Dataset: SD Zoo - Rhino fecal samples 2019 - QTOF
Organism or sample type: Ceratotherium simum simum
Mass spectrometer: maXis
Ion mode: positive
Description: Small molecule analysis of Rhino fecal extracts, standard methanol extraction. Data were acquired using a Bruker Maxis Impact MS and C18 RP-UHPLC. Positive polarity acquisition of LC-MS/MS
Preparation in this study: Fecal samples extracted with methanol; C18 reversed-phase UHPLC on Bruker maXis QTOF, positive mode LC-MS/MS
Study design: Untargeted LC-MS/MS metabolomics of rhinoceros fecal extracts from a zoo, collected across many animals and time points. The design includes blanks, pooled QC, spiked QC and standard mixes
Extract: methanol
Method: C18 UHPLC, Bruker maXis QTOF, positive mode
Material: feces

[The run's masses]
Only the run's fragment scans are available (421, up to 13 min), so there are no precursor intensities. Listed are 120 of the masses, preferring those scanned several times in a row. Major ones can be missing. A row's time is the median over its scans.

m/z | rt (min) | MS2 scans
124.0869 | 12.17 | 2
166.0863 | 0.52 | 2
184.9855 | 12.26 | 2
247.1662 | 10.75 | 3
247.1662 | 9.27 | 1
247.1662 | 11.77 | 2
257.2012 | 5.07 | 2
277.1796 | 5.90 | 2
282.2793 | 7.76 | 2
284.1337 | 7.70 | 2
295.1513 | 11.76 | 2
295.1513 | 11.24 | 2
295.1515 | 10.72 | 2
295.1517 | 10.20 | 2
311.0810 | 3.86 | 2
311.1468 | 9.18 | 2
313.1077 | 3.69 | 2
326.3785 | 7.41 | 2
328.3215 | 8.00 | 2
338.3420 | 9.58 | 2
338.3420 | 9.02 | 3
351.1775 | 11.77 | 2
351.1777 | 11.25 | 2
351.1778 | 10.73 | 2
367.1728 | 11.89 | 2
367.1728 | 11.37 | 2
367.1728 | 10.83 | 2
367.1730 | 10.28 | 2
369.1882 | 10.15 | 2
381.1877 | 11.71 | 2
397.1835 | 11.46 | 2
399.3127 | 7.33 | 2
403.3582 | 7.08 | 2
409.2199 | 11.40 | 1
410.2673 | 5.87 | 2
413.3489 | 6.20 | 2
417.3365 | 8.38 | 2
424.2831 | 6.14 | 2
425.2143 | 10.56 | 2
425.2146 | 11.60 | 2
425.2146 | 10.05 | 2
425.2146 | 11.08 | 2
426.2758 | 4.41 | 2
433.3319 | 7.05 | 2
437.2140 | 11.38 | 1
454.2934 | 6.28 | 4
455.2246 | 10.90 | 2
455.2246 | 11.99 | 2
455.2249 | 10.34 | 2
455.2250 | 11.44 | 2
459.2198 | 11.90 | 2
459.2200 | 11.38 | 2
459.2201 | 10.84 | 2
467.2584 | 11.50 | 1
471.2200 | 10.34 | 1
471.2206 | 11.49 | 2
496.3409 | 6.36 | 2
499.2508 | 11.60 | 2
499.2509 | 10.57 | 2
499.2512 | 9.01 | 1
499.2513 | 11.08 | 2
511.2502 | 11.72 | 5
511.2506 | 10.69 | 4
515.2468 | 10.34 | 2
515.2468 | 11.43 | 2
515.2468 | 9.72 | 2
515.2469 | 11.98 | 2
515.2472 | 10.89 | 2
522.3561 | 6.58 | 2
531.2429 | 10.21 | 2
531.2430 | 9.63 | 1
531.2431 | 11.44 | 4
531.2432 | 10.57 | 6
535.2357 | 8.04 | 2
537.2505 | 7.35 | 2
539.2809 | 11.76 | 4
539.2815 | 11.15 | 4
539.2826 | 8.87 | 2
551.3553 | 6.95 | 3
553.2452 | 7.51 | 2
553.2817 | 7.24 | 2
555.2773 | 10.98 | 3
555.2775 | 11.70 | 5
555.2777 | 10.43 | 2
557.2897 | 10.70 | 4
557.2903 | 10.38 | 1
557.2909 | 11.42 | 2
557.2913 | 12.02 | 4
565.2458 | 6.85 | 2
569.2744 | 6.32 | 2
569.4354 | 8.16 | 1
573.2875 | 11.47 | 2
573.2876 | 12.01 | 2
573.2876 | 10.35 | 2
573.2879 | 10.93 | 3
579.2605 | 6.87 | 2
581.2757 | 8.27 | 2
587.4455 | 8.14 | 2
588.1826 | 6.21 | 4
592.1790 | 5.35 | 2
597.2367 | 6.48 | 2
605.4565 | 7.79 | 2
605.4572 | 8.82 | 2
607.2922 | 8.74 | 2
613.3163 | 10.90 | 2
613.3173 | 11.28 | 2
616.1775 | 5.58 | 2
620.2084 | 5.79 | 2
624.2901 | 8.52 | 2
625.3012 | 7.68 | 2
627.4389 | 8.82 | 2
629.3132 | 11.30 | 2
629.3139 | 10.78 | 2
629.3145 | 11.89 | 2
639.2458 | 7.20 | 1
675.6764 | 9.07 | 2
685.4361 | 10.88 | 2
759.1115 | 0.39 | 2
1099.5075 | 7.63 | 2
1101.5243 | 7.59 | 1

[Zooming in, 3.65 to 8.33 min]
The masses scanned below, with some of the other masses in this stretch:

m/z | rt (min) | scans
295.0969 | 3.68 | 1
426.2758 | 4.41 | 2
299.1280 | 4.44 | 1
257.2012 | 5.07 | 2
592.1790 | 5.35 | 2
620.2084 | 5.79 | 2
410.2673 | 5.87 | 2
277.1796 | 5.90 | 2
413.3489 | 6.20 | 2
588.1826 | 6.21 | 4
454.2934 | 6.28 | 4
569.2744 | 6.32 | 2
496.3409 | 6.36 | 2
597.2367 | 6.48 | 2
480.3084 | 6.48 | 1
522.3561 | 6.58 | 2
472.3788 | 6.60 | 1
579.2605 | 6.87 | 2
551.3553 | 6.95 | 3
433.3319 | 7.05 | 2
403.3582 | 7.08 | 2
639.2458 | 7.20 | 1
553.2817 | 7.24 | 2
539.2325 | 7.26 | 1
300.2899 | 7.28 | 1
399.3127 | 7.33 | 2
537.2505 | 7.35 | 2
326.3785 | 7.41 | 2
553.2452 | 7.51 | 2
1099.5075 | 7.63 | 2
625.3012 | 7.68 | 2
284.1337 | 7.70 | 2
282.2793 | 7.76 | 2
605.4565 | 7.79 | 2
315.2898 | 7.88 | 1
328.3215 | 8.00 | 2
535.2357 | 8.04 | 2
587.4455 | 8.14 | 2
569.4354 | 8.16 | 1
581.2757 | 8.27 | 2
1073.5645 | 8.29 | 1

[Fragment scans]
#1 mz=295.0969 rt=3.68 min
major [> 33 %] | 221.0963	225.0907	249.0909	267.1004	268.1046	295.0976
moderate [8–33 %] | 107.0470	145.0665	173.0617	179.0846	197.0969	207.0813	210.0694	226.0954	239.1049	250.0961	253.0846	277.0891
Ion formula C18H15O4+; adduct and structure open. This ion alone may not settle the call.

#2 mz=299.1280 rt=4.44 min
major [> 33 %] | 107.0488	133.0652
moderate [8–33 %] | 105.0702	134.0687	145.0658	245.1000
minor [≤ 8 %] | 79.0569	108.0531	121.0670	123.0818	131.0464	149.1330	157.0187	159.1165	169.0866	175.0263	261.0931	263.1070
Ion C18H19O4+, likely [M+H]+ of C18H18O4; structure open. A better scan would help confirm this. (p = 0.84).
Fragment ions:
  263.1070 C18H15O2+ (loss of 2 H2O)
  169.0866 C9H13O3+
  159.1165 C12H15+
  145.0658 C10H9O+
  133.0652 C9H9O+
  107.0488 C7H7O+
  105.0702 C8H9+
Structure candidates for C18H18O4 [M+H]+, most likely first:
  0.06 Enterolactone, O=C1OCC(Cc2cccc(O)c2)C1Cc1cccc(O)c1
  0.04 3,4-bis[(4-hydroxyphenyl)methyl]oxolan-2-one, O=C1OCC(Cc2ccc(O)cc2)C1Cc1ccc(O)cc1
  0.90 none of these

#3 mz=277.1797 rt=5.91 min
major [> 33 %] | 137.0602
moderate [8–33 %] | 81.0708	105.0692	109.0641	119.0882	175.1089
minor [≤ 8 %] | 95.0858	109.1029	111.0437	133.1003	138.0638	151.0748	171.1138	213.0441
Ion formula C17H25O3+; adduct and structure open. (p = 1.00).
Fragment ions:
  151.0748 C9H11O2+
  133.1003 C10H13+
  111.0437 C6H7O2+
  109.0641 C7H9O+
  105.0692 C8H9+
  95.0858 C7H11+
  81.0708 C6H9+

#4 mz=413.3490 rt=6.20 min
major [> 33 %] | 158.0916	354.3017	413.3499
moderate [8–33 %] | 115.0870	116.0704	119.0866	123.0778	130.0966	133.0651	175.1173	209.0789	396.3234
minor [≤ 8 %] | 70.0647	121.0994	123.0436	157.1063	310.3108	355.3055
[M+H]+ of C22H44N4O3; a weak lead is C16:0 N-Acyl Arginine, CCCCCCCCCCCCCCCC(=O)NC(CCCN=C(N)N)C(=O)O or something close to it. (p = 0.66). Class: Carboxylic acids and derivatives.
Fragment ions:
  413.3499 C22H45N4O3+ (precursor)
  396.3234 C22H42N3O3+ (loss of NH3)
  354.3017 C21H40NO3+ (loss of CH5N3)
  310.3108 C20H40NO+
  158.0916 C6H12N3O2+
  133.0651 C9H9O+
  130.0966 C5H12N3O+
  116.0704 C5H10NO2+
  115.0870 C5H11N2O+
  70.0647 C4H8N+

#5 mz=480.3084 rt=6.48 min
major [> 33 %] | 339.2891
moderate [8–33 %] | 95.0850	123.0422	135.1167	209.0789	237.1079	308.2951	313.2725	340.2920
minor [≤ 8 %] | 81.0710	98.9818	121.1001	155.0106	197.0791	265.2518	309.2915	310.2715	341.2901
Fragments are those of a lysophosphatidylethanolamine. Mass fits LPE 18:1, C23H46NO7P, as [M+H]+. The chain is known only by its carbons and double bonds.
Fragment ions:
  339.2891 C21H39O3+
  313.2725 C19H37O3+
  308.2951 C20H38NO+
  265.2518 C18H33O+
  155.0106 C3H8O5P+
  135.1167 C10H15+
  95.0850 C7H11+

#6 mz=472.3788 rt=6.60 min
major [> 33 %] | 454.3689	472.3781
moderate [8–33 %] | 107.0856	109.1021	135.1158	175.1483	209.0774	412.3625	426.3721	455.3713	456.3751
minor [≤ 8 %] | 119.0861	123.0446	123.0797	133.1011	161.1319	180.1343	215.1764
Ion formula C30H50NO3+; adduct and structure open. (p = 0.99).
Fragment ions:
  472.3781 C30H50NO3+ (precursor)
  454.3689 C30H48NO2+ (loss of H2O)
  426.3721 C29H48NO+ (loss of CH2O2)
  175.1483 C13H19+
  161.1319 C12H17+
  133.1011 C10H13+
  123.0797 C8H11O+
  119.0861 C9H11+
  109.1021 C8H13+
  107.0856 C8H11+

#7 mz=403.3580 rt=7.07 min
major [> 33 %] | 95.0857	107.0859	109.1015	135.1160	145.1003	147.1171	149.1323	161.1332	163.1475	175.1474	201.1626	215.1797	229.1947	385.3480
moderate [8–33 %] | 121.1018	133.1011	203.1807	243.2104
Ion formula C27H47O2+; adduct and structure open. (p = 1.00). Class: Steroids and steroid derivatives.
Fragment ions:
  385.3480 C27H45O+ (loss of H2O)
  243.2104 C18H27+
  229.1947 C17H25+
  215.1797 C16H23+
  175.1474 C13H19+
  163.1475 C12H19+
  161.1332 C12H17+
  149.1323 C11H17+
  147.1171 C11H15+
  145.1003 C11H13+
  135.1160 C10H15+
  133.1011 C10H13+
  121.1018 C9H13+
  109.1015 C8H13+
  107.0859 C8H11+
  95.0857 C7H11+
Structure candidates, most likely first:
  0.06 CC(CO)CCCC(C)C1CCC2C3CCC4CC(O)CCC4(C)C3CC(O)C12C as [M+H-H2O]+ (in silico)
  0.04 26-hydroxycholesterol, CC(CO)CCCC(C)C1CCC2C3CC=C4CC(O)CCC4(C)C3CCC12C as [M+H]+
  0.04 CC(CO)CCCC(C)C1CCC2C3CC(O)C4CC(O)CCC4(C)C3CCC12C as [M+H-H2O]+
  0.86 none of these

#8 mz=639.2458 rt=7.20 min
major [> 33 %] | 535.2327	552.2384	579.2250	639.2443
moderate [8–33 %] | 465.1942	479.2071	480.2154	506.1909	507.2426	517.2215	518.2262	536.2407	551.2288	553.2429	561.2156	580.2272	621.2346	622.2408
Ion C35H35N4O8+, likely [M+H]+ of C35H34N4O8; structure open. (p = 0.96). Class: Tetrapyrroles and derivatives.
Fragment ions:
  639.2443 C35H35N4O8+ (precursor)
  621.2346 C35H33N4O7+ (loss of H2O)
  579.2250 C33H31N4O6+ (loss of C2H4O2)
  552.2384 C34H34NO6+ (loss of CHN3O2)
  551.2288 C32H31N4O5+ (loss of C3H4O3)
  507.2426 C33H33NO4+•
  506.1909 C27H28N3O7+

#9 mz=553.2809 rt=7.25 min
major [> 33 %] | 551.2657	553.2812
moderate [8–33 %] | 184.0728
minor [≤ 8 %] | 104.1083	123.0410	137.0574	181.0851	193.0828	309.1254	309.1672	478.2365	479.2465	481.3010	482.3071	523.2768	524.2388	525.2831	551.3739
No confident match or formula.

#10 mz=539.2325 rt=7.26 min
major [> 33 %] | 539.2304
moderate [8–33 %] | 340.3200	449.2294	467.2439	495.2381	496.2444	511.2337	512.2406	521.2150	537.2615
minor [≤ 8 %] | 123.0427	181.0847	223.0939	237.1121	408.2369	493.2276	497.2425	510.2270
Neutral losses: CH2O2 to 493.2276.

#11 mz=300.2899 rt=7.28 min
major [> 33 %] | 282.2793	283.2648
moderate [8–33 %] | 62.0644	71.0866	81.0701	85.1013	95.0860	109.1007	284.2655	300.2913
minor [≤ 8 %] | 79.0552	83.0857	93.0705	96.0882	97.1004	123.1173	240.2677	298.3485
[M+H]+ of C18H37NO2; probably Palmitoylethanolamide, CCCCCCCCCCCCCCCC(=O)NCCO or a near isomer. (p = 0.73). Class: Organonitrogen compounds.
Fragment ions:
  300.2913 C18H38NO2+ (precursor)
  282.2793 C18H36NO+ (loss of H2O)
  240.2677 C16H34N+ (loss of C2H4O2)
  109.1007 C8H13+
  95.0860 C7H11+
  85.1013 C6H13+
  83.0857 C6H11+
  81.0701 C6H9+
  79.0552 C6H7+

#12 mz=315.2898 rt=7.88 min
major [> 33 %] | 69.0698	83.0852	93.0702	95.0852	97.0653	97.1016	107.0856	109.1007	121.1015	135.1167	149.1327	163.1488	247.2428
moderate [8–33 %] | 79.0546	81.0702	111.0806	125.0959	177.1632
Ion C19H39O3+, likely [M+H]+ of C19H38O3; structure open. (p = 0.98). Class: Fatty Acyls.
Fragment ions:
  247.2428 C18H31+
  163.1488 C12H19+
  149.1327 C11H17+
  135.1167 C10H15+
  125.0959 C8H13O+
  121.1015 C9H13+
  111.0806 C7H11O+
  109.1007 C8H13+
  107.0856 C8H11+
  97.1016 C7H13+
  97.0653 C6H9O+
  95.0852 C7H11+
  93.0702 C7H9+
  83.0852 C6H11+
  81.0702 C6H9+
  79.0546 C6H7+
  69.0698 C5H9+

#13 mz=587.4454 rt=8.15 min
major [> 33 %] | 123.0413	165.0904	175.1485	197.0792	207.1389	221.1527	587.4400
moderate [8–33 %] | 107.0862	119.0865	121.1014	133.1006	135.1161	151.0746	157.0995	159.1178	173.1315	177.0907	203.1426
Fragments with one fitting formula: 133.1006 C10H13+, 121.1014 C9H13+, 107.0862 C8H11+.

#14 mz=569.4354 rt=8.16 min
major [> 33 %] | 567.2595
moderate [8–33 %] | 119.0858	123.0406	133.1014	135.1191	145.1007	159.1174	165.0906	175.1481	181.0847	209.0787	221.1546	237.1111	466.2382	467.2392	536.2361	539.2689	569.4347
Ion formula C40H57O2+; adduct and structure open. Some main peaks are unassigned, so the spectrum may be mixed.

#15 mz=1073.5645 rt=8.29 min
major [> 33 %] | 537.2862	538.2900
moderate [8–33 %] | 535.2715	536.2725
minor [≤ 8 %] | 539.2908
Tentative composition C66H73N8O6+. This ion alone may not settle the call. Some main peaks are unassigned, so the spectrum may be mixed.

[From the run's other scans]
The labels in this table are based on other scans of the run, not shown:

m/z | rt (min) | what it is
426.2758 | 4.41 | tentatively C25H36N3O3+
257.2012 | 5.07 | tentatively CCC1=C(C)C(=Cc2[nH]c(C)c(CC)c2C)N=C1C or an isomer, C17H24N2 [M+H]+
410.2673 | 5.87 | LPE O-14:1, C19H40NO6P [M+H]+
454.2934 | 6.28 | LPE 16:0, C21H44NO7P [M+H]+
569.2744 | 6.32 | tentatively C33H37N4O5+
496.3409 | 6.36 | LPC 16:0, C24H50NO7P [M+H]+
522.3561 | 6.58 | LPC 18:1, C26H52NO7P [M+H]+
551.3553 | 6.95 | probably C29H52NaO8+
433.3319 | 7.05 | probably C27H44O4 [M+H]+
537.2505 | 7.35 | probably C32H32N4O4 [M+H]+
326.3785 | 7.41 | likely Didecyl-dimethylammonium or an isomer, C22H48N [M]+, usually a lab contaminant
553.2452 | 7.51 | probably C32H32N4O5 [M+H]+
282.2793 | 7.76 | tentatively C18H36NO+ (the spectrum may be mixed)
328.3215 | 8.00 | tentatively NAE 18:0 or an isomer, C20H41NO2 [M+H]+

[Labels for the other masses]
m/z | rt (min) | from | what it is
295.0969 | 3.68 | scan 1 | probably C18H15O4+
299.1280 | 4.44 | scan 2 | probably C18H18O4 [M+H]+
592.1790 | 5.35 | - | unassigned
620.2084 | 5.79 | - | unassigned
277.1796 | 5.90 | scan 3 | C17H25O3+
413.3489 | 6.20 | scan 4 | tentatively C16:0 N-Acyl Arginine or an isomer, C22H44N4O3 [M+H]+
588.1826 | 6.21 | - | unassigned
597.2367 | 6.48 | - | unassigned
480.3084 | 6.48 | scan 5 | LPE 18:1, C23H46NO7P [M+H]+
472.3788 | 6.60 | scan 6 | C30H50NO3+
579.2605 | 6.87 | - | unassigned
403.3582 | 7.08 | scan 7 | C27H47O2+
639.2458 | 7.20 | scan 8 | probably C35H34N4O8 [M+H]+
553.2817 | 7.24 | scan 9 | unassigned
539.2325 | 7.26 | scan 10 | unassigned
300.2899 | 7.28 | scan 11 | likely Palmitoylethanolamide or an isomer, C18H37NO2 [M+H]+
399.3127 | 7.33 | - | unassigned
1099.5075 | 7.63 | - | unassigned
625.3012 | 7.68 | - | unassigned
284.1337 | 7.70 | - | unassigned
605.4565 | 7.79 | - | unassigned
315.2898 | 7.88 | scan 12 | probably C19H38O3 [M+H]+
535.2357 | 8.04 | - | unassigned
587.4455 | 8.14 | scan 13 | unassigned
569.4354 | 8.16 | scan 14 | probably C40H57O2+ (the spectrum may be mixed)
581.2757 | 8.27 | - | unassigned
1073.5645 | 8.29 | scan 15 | tentatively C66H73N8O6+ (the spectrum may be mixed)